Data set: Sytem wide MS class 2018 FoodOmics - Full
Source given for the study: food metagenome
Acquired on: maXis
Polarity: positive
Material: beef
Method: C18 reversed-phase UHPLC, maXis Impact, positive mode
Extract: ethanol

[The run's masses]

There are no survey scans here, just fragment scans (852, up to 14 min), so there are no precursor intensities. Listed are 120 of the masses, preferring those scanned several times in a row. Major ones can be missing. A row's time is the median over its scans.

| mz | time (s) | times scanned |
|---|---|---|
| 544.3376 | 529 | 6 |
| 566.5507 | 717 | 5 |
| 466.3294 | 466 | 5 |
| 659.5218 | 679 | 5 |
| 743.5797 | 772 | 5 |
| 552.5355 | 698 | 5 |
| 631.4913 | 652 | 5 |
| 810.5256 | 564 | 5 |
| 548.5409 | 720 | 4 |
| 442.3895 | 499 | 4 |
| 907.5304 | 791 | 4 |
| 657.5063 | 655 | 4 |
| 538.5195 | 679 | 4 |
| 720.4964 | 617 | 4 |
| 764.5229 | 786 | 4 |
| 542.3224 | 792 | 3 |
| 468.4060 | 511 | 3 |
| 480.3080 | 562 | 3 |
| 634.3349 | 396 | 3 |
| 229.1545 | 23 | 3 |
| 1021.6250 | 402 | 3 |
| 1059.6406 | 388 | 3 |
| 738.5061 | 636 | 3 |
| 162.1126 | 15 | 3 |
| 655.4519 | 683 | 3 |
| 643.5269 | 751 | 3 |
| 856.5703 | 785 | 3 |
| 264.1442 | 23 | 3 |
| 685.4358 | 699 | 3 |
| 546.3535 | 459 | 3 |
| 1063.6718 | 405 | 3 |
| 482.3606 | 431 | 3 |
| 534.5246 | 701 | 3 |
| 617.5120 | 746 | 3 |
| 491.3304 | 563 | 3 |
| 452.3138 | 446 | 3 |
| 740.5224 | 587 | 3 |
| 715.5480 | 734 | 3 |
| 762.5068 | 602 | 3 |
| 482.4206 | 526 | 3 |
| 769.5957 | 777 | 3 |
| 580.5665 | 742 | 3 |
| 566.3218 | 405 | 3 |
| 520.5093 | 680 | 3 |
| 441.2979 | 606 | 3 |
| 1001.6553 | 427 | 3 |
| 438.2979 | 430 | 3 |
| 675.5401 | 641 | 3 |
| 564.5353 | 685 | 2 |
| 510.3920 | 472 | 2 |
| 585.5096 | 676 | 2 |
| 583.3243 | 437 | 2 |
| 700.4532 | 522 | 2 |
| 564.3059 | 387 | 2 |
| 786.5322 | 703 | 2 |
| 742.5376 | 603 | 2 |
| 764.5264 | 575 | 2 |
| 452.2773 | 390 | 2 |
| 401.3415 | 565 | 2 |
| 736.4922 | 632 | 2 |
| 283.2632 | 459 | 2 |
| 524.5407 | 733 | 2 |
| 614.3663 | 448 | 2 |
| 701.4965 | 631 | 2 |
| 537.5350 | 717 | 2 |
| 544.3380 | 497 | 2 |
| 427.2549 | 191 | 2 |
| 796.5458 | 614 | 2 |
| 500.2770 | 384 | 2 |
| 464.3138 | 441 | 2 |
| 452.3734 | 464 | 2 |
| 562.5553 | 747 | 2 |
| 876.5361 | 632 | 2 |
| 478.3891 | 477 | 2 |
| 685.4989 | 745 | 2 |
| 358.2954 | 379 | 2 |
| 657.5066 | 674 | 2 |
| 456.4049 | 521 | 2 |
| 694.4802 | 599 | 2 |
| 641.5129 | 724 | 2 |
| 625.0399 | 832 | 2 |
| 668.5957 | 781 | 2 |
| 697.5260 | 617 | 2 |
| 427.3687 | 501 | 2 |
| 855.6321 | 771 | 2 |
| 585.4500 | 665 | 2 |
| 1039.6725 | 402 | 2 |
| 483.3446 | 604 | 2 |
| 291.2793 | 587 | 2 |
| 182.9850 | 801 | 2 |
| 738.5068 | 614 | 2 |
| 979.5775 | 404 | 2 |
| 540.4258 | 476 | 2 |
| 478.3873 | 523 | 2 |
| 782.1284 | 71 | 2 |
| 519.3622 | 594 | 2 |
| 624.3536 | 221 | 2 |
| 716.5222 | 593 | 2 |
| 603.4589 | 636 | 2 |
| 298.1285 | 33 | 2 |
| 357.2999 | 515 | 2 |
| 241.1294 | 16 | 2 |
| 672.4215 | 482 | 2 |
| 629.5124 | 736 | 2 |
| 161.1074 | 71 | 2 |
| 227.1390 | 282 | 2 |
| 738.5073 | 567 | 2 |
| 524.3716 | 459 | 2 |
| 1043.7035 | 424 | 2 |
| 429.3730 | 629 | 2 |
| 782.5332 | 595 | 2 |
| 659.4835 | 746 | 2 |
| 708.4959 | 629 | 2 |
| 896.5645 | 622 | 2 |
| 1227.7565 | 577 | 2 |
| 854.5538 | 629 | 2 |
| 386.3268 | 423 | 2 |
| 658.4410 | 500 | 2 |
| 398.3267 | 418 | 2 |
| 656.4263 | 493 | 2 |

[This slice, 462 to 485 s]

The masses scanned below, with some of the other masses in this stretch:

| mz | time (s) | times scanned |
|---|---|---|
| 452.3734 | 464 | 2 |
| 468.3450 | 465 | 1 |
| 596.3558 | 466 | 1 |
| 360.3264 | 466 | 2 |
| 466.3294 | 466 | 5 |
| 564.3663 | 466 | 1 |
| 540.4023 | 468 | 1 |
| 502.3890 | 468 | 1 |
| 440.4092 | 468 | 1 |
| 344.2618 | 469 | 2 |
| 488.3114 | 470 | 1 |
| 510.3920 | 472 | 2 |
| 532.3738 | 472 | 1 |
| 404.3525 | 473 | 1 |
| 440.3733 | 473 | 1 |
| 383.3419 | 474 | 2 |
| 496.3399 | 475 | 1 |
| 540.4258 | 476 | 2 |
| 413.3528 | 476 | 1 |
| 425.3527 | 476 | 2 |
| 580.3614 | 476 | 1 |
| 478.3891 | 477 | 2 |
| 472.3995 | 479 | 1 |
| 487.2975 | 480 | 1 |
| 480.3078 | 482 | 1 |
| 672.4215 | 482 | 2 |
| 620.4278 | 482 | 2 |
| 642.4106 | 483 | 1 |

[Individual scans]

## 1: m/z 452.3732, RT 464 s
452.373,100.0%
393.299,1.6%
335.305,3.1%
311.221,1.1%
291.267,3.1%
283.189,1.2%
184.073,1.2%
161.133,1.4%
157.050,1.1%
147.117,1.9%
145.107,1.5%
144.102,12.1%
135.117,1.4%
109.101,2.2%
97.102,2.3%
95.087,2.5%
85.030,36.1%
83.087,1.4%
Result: [M+H]+ of CAR 20:2, C27H49NO4 (rule-based lipid annotation).
Peak assignments: 452.373 precursor; 147.117 C11H15+; 144.102 C7H14NO2+; 109.101 C8H13+; 97.102 C7H13+

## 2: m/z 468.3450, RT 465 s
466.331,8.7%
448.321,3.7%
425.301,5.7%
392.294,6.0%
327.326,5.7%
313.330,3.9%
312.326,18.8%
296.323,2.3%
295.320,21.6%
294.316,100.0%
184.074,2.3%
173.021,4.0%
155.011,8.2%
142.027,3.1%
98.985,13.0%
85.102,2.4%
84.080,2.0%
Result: Probably LPE O-18:0, C23H50NO6P, as [M+H]+. Confidence 0.87.
Peak assignments: 392.294 C20H43NO4P+ (C3H8O2 lost); 327.326 C21H43O2+; 294.316 C20H40N+; 155.011 C3H8O5P+; 98.985 H4O4P+

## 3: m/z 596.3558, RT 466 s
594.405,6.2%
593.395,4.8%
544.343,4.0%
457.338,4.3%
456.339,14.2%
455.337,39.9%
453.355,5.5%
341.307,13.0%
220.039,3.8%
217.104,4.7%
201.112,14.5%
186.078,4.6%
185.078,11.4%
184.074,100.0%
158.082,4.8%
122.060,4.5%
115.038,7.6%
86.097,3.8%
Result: Ion formula probably C28H55NO10P+. Confidence 0.59. Likely class: Glycerophospholipids.
Peak assignments: 455.337 C26H47O6+; 341.307 C21H41O3+; 201.112 C10H17O4+; 158.082 C7H12NO3+; 122.060 C7H8NO+

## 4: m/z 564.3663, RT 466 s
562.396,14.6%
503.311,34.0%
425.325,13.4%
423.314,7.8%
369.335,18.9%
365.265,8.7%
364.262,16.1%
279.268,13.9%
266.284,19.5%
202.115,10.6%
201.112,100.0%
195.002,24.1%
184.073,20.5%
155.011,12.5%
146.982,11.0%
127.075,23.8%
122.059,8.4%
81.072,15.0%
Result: Ion formula probably C28H55NO8P+.

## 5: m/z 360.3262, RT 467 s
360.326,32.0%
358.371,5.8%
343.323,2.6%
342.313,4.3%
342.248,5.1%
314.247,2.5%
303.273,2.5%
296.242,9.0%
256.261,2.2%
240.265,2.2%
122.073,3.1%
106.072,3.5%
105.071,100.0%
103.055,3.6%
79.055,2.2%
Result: Candidate ion formulas, none certain: C24H42NO+, score 0.90. If right, neutral C24H41NO, [M+H]+. Small ions: 105.071 C8H9+.

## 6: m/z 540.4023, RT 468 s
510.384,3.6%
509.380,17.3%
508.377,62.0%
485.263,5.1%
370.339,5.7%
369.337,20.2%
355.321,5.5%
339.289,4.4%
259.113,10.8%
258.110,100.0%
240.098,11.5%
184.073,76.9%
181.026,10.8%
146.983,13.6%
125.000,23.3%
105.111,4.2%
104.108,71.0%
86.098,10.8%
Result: Neutral losses: CH4O to 508.377. Small ions: 104.108 C5H14NO+. Commonly read as 104.108 (choline), though other structures fit.

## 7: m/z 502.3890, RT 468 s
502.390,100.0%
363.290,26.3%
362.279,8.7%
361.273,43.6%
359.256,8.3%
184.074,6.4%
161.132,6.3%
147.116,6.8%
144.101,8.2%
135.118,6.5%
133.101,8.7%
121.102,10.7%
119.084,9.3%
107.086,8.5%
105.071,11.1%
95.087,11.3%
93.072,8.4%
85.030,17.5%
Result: Ion formula probably C31H52NO4+. Confidence 0.74.
Peak assignments: 502.390 precursor; 363.290 C23H39O3+; 135.118 C10H15+; 133.101 C10H13+; 121.102 C9H13+; 107.086 C8H11+; 105.071 C8H9+; 95.087 C7H11+; 85.030 C4H5O2+

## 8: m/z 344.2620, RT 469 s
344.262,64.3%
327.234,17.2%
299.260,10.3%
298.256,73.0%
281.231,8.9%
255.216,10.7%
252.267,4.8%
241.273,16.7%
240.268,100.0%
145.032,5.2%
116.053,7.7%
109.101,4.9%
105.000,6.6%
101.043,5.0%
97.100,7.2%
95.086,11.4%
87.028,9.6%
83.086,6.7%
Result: C19H38NO2S+; most likely C19H37NO2S as [M+H]+. No structure assigned.

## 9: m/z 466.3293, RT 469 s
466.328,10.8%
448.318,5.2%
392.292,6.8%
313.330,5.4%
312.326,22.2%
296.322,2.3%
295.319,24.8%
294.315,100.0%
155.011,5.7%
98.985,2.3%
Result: Composition C23H49NO6P+; not identified further.

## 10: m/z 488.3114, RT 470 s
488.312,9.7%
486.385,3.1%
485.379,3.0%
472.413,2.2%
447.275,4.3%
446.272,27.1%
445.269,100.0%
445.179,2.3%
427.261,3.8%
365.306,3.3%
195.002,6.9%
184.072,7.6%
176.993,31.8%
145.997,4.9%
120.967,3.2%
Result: Composition C23H48NNaO6P+; not identified further. This ion alone may not settle the call.

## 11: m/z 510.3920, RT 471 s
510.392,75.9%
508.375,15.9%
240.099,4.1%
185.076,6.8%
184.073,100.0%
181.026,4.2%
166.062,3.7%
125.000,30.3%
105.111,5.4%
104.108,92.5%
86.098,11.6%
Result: C26H56NO6P, seen as [M+H]+: LPC O-18:0. Class: ether lysophosphatidylcholine.
Peak assignments: 510.392 precursor; 166.062 C5H13NO3P+; 125.000 C2H6O4P+; 104.108 C5H14NO+; 86.098 C5H12N+

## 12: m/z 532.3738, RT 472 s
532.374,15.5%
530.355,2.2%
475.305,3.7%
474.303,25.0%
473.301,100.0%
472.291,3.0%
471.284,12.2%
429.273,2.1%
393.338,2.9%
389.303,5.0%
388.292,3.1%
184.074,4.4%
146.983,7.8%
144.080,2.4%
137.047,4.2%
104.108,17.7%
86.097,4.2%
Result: Elutes with scan 11, and the two masses fit one molecule, C26H56NO6P, as [M+H]+ there and [M+Na]+ here. Probably LPC O-18:0, C26H56NO6P, as [M+Na]+. Confidence 0.79.
Peak assignments: 532.374 precursor; 473.301 C23H47NaO6P+ (C3H9N lost); 146.983 C2H5NaO4P+; 104.108 C5H14NO+; 86.097 C5H12N+

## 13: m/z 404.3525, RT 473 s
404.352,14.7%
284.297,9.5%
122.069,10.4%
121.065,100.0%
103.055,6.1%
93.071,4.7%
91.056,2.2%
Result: Composition C26H46NO2+; not identified further. Confidence 1.00. Likely class: Phenols.
Peak assignments: 404.352 precursor; 284.297 C18H38NO+; 121.065 C8H9O+; 103.055 C8H7+

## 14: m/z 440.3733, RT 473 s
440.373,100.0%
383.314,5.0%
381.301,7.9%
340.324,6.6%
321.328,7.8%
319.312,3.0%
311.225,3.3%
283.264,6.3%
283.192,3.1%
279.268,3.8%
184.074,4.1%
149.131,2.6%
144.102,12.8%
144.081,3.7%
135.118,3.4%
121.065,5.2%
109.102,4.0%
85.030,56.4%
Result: Lipid: CAR 19:1 (C26H49NO4, [M+H]+).
Peak assignments: 440.373 precursor; 381.301 C23H41O4+ (C3H9N lost); 283.264 C18H35O2+; 283.192 C16H27O4+; 279.268 C19H35O+; 144.102 C7H14NO2+; 144.081 C10H10N+; 135.118 C10H15+; 121.065 C8H9O+; 109.102 C8H13+

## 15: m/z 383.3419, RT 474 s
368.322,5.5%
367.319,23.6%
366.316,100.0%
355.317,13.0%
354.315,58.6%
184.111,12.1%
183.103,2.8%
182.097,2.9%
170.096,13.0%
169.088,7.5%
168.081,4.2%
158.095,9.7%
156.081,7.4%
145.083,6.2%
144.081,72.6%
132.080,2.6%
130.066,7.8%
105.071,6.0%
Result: C26H43N2+; most likely C26H42N2 as [M+H]+. No structure assigned. Confidence 0.75.
Peak assignments: 366.316 C26H40N+ (NH3 lost); 170.096 C12H12N+; 168.081 C12H10N+; 156.081 C11H10N+; 144.081 C10H10N+; 130.066 C9H8N+; 105.071 C8H9+
Possible structures for C26H42N2 [M+H]+ (probability): 1-pentadecyl-2,3,4,9-tetrahydro-1H-pyrido[3,4-b]indole, CCCCCCCCCCCCCCCC1NCCc2c1[nH]c1ccccc21 (0.50); not listed (0.50)

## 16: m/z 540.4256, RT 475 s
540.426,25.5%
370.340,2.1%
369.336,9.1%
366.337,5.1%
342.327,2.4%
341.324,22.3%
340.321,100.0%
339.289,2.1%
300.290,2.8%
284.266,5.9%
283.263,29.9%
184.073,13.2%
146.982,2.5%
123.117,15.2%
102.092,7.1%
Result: C31H58NO6+; most likely C31H57NO6 as [M+H]+. No structure assigned. Confidence 0.80. Likely class: Fatty Acyls.
Peak assignments: 540.426 precursor; 366.337 C23H44NO2+; 340.321 C21H42NO2+; 283.263 C18H35O2+; 123.117 C9H15+; 102.092 C5H12NO+
Possible structures for C31H57NO6 [M+H]+ (probability): CCCCCCCCCCCCCCCC(=O)OCCN1C(C)(C)CC(OC(=O)CCC(=O)O)CC1(C)C (in silico) (0.23); not listed (0.77)

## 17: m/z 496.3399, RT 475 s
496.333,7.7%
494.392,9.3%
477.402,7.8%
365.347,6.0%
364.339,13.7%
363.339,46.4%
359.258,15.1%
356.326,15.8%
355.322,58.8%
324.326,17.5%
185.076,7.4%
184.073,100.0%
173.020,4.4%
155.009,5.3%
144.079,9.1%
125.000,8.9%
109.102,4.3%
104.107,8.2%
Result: Composition C24H51NO7P+; not identified further. Confidence 1.00. Likely class: Glycerophospholipids.
Peak assignments: 355.322 C22H43O3+; 324.326 C21H42NO+; 125.000 C2H6O4P+; 109.102 C8H13+; 104.107 C5H14NO+

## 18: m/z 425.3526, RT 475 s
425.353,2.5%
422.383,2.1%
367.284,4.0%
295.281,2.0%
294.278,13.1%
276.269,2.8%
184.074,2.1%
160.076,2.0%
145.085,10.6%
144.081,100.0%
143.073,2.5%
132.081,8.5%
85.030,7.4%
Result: C28H45N2O+; most likely C28H44N2O as [M+H]+. No structure assigned. Confidence 0.96. Likely class: Indoles and derivatives.
Peak assignments: 425.353 precursor; 144.081 C10H10N+; 132.081 C9H10N+

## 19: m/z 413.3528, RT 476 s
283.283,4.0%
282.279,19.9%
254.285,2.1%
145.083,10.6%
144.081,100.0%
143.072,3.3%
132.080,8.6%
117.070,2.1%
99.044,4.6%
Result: C27H45N2O+; most likely C27H44N2O as [M+H]+. No structure assigned. Confidence 0.96. Likely class: Indoles and derivatives.
Peak assignments: 282.279 C18H36NO+; 144.081 C10H10N+; 132.080 C9H10N+
Possible structures for C27H44N2O [M+H]+ (probability): Heptadecanoic acid tryptamide, CCCCCCCCCCCCCCCCC(=O)NCCc1c[nH]c2ccccc12 (0.17); not listed (0.83)

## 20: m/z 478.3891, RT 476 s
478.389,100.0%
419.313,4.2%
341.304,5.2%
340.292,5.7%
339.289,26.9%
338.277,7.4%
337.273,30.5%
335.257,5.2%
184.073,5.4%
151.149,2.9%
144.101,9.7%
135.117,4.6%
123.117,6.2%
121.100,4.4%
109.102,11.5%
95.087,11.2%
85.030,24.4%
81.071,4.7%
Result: Ion formula probably C29H52NO4+. The call may need more than this one scan.

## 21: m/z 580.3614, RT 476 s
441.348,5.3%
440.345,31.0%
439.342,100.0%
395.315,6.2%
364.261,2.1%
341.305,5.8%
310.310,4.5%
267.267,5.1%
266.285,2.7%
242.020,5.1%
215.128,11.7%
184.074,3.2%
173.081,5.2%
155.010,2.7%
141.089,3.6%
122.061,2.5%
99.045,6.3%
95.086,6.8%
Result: Composition C28H55NO9P+; not identified further. Confidence 0.98. Likely class: Glycerophospholipids.
Peak assignments: 439.342 C26H47O5+; 341.305 C21H41O3+; 215.128 C11H19O4+; 173.081 C8H13O4+; 99.045 C5H7O2+; 95.086 C7H11+

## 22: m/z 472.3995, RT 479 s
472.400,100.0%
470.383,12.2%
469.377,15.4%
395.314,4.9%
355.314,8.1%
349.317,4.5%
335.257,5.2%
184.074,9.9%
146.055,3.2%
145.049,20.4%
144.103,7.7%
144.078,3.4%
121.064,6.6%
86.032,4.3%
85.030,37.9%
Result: Fragments are those of a acylcarnitine. Mass fits CAR 20:0;O, C27H53NO5, as [M+H]+.
Peak assignments: 472.400 precursor; 145.049 C6H9O4+; 144.103 C7H14NO2+; 121.064 C8H9O+

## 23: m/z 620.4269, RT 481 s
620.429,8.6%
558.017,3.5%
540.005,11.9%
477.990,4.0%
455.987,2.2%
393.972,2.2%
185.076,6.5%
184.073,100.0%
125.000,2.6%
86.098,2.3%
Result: PC 24:1, C32H62NO8P, [M+H]+; phosphatidylcholine by its class-specific fragments.

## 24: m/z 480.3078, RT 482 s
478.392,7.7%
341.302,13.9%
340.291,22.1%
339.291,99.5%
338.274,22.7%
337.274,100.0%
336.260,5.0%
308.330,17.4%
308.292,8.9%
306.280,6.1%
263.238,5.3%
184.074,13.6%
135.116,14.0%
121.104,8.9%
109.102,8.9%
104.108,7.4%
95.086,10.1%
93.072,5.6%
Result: Ion formula probably C23H47NO7P+. The call may need more than this one scan.

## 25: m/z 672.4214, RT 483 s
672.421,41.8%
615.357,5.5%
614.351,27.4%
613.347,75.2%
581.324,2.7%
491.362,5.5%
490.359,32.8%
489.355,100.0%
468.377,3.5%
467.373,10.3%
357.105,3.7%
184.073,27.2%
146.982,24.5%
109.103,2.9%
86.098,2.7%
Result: Lipid PC 25:1;O (C33H64NO9P, [M+Na]+); chains and positions are not fixed. Confidence 0.98.
Peak assignments: 489.355 C28H50NaO5+; 467.373 C26H52NaO5+; 146.982 C2H5NaO4P+

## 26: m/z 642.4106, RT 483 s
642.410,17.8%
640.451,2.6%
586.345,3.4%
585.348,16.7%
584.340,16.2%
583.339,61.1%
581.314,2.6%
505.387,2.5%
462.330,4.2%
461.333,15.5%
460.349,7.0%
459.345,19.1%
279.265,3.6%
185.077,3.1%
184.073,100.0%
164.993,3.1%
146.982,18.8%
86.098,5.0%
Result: Comes out with scan 23, and the two masses fit one molecule, C32H62NO8P, as [M+H]+ there and [M+Na]+ here. So this ion is probably C32H62NNaO8P+.
Peak assignments: 642.410 precursor; 583.339 C29H53NaO8P+ (C3H9N lost); 459.345 C27H48NaO4+; 146.982 C2H5NaO4P+; 86.098 C5H12N+

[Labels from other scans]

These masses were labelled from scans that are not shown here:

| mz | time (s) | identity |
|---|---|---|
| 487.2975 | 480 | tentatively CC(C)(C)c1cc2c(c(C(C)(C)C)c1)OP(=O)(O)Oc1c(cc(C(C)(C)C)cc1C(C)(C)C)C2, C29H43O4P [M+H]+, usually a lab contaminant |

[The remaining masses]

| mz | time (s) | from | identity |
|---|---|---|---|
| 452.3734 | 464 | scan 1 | CAR 20:2, C27H49NO4 [M+H]+ |
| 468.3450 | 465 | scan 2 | likely LPE O-18:0, C23H50NO6P [M+H]+ |
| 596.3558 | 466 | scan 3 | tentatively C28H55NO10P+ |
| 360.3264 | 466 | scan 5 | unknown |
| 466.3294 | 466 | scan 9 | probably C23H49NO6P+ |
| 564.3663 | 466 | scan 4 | tentatively C28H55NO8P+ |
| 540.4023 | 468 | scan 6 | unknown |
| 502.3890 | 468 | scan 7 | tentatively C31H52NO4+ |
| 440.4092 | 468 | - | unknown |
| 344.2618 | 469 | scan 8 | probably C19H37NO2S [M+H]+ |
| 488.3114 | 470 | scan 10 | probably C23H48NNaO6P+ |
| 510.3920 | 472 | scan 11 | putatively LPC O-18:0, C26H56NO6P [M+H]+ |
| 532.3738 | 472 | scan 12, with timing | probably [M+Na]+ of the molecule that gives 510.3920 (putatively LPC O-18:0) |
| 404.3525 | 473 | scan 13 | C26H46NO2+ |
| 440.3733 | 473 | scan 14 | CAR 19:1, C26H49NO4 [M+H]+ |
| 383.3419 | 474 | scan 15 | probably C26H42N2 [M+H]+ |
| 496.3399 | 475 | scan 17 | C24H51NO7P+ |
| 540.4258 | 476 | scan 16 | probably C31H57NO6 [M+H]+ |
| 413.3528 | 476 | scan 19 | probably C27H44N2O [M+H]+ |
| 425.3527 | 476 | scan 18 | probably C28H44N2O [M+H]+ |
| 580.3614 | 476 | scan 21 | C28H55NO9P+ |
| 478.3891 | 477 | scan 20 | tentatively C29H52NO4+ |
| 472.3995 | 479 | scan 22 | CAR 20:0;O, C27H53NO5 [M+H]+ |
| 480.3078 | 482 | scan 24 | tentatively C23H47NO7P+ |
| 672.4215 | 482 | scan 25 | PC 25:1;O, C33H64NO9P [M+Na]+ |
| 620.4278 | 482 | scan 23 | PC 24:1, C32H62NO8P [M+H]+ |
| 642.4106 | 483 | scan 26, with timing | probably [M+Na]+ of the molecule that gives 620.4278 (PC 24:1) |

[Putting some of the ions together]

- At 472 s, 2 masses probably come from one molecule, putatively LPC O-18:0 (C26H56NO6P): 510.3920 [M+H]+ and 532.3738 [M+Na]+.
- At 482 s, 2 masses probably come from one molecule, PC 24:1 (C32H62NO8P): 620.4278 [M+H]+ and 642.4106 [M+Na]+.